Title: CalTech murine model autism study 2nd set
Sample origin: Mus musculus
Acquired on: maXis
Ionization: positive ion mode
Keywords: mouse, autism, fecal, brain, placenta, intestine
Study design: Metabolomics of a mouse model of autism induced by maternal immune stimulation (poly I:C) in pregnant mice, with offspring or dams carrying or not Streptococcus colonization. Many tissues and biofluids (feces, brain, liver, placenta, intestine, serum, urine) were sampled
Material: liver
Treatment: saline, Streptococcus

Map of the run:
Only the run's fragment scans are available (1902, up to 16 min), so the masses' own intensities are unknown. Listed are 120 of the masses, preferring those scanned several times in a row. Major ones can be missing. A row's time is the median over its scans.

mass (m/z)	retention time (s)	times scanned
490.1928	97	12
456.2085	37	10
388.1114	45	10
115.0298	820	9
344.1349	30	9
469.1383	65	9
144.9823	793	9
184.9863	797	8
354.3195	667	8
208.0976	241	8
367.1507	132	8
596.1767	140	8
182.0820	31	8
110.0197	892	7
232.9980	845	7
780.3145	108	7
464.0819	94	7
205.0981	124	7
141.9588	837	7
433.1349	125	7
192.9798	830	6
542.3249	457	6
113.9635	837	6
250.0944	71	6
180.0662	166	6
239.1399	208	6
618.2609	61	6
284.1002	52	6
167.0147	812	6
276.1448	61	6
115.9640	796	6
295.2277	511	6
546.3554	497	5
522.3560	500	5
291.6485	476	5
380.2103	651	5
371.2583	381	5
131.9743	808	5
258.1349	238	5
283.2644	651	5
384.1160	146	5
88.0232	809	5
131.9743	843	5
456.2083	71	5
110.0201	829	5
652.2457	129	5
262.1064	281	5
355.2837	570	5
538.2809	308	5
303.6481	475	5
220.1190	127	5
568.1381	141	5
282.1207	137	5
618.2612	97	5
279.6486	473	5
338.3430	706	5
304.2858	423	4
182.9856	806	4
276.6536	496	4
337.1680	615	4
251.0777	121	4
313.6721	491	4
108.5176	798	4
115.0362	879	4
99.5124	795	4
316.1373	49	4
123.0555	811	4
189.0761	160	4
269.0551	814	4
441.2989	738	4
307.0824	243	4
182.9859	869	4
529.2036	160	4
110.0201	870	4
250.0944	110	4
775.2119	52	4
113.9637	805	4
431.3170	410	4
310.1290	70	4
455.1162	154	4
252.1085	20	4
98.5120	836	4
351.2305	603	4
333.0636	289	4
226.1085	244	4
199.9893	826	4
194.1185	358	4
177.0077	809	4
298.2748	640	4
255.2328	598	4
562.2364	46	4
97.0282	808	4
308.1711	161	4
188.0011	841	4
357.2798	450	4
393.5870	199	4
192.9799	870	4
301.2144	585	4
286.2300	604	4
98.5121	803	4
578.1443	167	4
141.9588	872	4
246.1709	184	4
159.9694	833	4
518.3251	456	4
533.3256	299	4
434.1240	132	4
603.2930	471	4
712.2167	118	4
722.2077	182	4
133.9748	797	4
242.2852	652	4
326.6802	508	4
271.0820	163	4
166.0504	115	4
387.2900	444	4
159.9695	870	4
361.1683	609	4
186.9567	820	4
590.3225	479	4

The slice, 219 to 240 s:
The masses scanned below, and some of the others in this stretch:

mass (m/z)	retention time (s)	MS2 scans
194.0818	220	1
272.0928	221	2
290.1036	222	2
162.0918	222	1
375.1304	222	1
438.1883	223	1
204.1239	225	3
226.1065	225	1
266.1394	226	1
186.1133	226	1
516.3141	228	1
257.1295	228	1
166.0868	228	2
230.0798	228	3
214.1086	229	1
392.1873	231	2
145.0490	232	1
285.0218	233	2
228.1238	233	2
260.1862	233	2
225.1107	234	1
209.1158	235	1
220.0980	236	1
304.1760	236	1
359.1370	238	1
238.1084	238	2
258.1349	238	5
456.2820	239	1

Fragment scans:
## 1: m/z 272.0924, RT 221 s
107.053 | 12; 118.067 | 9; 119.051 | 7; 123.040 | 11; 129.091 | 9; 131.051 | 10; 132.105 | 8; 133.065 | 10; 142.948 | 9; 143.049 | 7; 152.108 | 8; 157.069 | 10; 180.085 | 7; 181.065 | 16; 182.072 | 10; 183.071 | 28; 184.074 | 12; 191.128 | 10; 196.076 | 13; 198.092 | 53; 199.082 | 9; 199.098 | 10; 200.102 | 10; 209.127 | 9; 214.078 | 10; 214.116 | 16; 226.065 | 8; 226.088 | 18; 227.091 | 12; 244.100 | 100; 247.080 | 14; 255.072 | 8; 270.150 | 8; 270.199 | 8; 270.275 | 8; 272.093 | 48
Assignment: Ion formula probably C15H14NO4+.

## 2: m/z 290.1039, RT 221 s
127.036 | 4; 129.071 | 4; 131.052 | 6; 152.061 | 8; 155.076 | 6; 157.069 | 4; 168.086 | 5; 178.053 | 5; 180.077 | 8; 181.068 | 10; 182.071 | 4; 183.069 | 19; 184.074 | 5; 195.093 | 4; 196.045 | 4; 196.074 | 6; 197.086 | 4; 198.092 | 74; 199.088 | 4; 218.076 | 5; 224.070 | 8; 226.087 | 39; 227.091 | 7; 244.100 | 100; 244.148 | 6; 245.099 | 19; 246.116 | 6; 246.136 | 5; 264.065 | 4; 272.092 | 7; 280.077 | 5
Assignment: Ion formula probably C15H16NO5+. Another ion of the same compound would help confirm this.
Peaks:
183.069 C12H9NO+•
198.092 C13H12NO+ (C2H4O4 lost)
224.070 C14H10NO2+
226.087 C14H12NO2+ (CH2O2 + H2O lost)
272.092 C15H14NO4+ (H2O lost)

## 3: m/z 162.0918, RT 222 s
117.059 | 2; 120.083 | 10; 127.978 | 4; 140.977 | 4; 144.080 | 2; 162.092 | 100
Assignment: Likely formula C10H11NO ([M+H]+, ion C10H12NO+).

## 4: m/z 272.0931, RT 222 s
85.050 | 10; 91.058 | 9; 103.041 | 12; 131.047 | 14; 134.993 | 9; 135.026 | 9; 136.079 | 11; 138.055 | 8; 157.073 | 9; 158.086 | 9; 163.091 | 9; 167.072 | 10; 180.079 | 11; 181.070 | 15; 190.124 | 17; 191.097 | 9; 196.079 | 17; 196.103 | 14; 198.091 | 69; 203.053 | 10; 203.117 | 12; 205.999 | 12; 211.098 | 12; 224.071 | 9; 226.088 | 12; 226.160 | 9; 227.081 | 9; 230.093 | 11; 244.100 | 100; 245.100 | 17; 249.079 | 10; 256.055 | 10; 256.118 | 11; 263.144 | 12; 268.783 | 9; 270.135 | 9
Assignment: Ion formula probably C15H14NO4+.

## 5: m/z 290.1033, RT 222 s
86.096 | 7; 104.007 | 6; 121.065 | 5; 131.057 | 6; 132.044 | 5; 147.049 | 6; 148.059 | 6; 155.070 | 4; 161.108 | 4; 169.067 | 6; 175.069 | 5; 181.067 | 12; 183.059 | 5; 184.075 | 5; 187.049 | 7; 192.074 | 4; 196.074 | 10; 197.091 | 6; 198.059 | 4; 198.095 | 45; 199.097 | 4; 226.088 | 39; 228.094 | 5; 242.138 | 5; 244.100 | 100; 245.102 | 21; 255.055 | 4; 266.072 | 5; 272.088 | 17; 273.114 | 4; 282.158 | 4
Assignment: Ion formula probably C15H16NO5+. Another ion of the same compound would help confirm this.

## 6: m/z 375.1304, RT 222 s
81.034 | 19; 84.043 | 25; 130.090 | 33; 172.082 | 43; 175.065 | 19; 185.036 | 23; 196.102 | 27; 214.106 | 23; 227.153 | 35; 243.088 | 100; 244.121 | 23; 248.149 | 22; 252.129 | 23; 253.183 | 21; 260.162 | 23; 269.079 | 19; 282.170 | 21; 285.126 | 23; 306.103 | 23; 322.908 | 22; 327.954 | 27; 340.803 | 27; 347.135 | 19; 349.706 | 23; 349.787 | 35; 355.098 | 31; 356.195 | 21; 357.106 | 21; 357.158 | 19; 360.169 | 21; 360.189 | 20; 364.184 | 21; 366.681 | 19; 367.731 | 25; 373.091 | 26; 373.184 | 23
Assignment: Losses from the precursor: CO to 347.135, C5H8O4 to 243.088. By mass alone: 81.034 C5H5O+. Formula: undetermined. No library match.

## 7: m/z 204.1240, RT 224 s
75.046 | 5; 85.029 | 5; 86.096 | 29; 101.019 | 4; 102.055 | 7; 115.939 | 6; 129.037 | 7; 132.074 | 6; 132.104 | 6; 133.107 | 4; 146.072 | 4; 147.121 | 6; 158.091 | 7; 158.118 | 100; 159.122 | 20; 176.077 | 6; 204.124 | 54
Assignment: Composition C9H18NO4+; not identified further. Class: Carboxylic acids and derivatives. A better scan would help confirm this.
Peaks:
85.029 C4H5O2+
86.096 C5H12N+
102.055 C4H8NO2+
158.118 C8H16NO2+ (CH2O2 lost)
204.124 C9H18NO4+ precursor

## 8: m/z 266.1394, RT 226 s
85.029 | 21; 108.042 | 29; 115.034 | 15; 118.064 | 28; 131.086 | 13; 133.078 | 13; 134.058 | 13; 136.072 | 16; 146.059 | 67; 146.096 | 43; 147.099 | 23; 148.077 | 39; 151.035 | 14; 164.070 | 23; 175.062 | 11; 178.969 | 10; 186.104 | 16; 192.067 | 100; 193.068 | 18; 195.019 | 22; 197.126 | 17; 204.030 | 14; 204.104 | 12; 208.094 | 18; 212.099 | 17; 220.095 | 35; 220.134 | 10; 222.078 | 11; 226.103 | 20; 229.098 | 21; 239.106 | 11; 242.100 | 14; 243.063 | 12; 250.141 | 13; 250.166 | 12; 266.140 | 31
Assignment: Composition C14H20NO4+; not identified further.

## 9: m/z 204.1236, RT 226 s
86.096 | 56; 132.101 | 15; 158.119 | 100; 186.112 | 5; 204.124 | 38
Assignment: Composition C9H18NO4+; not identified further. A better scan would help confirm this.

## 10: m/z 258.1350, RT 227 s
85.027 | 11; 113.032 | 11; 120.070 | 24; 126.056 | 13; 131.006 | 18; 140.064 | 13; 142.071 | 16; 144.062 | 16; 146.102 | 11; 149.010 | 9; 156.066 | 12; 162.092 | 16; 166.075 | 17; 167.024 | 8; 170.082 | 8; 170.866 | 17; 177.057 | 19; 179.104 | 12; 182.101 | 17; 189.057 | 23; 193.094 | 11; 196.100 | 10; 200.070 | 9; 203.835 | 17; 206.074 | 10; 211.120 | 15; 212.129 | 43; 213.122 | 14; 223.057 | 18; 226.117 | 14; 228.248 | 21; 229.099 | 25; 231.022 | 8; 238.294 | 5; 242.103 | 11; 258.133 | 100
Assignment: Ion formula probably C12H20NO5+. A better scan would help confirm this.

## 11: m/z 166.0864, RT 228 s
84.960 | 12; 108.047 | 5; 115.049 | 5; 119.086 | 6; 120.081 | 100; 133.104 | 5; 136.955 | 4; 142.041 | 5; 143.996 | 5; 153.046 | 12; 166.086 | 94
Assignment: Composition C9H12NO2+; not identified further. May be an in-source fragment.
Peaks:
120.081 C8H10N+ (CH2O2 lost)
166.086 C9H12NO2+ precursor

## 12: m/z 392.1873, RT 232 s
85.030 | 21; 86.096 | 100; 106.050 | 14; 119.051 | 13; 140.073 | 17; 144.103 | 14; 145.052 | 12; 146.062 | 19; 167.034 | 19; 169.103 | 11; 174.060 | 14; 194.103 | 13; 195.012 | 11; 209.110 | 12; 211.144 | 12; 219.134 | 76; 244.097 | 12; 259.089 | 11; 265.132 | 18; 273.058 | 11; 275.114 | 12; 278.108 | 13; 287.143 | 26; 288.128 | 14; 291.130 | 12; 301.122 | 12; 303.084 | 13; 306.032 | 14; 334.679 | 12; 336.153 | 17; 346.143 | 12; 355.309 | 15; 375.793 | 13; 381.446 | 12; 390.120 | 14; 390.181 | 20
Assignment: By mass alone: 106.050 C3H8NO3+, 86.096 C5H12N+. Formula: undetermined. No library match.

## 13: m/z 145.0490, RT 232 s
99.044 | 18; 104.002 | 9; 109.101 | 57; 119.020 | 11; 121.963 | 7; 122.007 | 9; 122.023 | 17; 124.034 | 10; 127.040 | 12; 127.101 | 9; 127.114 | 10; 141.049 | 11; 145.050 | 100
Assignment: Composition C6H9O4+; not identified further. A better scan would help confirm this.

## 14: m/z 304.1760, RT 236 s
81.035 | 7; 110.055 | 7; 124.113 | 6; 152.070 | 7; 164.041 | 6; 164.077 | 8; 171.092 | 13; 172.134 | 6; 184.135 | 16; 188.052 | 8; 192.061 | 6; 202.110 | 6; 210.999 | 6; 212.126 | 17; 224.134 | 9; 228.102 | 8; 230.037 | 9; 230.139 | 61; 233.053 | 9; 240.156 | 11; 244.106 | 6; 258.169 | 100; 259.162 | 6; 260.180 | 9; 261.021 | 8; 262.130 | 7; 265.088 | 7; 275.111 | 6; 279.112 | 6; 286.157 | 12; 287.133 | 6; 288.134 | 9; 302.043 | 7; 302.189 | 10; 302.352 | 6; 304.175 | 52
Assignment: By mass alone: 172.134 C9H18NO2+, 171.092 C11H11N2+, 124.113 C8H14N+. Formula: undetermined. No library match.

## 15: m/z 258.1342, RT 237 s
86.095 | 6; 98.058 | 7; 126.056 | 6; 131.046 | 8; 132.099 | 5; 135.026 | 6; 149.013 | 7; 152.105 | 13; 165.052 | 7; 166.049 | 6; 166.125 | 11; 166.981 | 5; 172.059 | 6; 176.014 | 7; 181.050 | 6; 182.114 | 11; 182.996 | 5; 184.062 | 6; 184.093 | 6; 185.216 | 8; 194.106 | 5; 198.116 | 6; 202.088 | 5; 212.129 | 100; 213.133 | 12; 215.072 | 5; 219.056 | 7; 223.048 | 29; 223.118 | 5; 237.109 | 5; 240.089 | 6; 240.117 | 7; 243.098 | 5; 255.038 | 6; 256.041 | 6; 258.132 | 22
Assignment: Composition C12H20NO5+; not identified further. Class: Carboxylic acids and derivatives.
Peaks:
126.056 C6H8NO2+
181.050 C9H9O4+
212.129 C11H18NO3+ (CH2O2 lost)
258.132 C12H20NO5+ precursor

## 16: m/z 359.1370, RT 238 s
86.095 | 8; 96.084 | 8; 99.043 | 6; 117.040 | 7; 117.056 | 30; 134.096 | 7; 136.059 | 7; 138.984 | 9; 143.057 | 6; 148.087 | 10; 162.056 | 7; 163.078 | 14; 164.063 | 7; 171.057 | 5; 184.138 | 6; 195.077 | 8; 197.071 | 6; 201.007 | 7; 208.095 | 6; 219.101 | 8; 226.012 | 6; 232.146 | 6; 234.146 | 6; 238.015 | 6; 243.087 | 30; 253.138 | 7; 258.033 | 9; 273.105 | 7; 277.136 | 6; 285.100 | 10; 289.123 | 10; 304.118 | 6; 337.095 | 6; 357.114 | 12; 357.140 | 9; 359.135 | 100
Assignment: By mass alone: 148.087 C8H10N3+, 117.056 C5H9O3+. Formula: undetermined. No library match.

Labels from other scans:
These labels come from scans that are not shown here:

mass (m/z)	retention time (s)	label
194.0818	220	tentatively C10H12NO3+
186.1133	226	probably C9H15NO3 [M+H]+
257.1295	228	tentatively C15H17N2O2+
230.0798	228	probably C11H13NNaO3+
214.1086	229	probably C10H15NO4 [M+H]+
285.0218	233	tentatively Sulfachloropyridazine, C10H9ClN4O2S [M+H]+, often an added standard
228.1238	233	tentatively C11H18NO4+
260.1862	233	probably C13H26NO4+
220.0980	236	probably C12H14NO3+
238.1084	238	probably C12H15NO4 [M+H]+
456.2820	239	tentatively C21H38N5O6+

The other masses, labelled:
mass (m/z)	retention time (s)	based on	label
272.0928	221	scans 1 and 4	tentatively C15H14NO4+
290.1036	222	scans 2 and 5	tentatively C15H16NO5+
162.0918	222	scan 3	probably C10H11NO [M+H]+
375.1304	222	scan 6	not assigned
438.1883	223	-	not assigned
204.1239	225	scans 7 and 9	probably C9H18NO4+
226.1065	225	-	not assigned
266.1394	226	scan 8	probably C14H20NO4+
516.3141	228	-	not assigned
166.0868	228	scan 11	C9H12NO2+
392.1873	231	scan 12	not assigned
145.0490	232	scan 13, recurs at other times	probably C6H9O4+ (perhaps background, or a peak's tail)
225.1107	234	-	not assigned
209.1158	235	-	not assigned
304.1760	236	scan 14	not assigned
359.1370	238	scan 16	not assigned
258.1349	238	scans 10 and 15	tentatively C12H20NO5+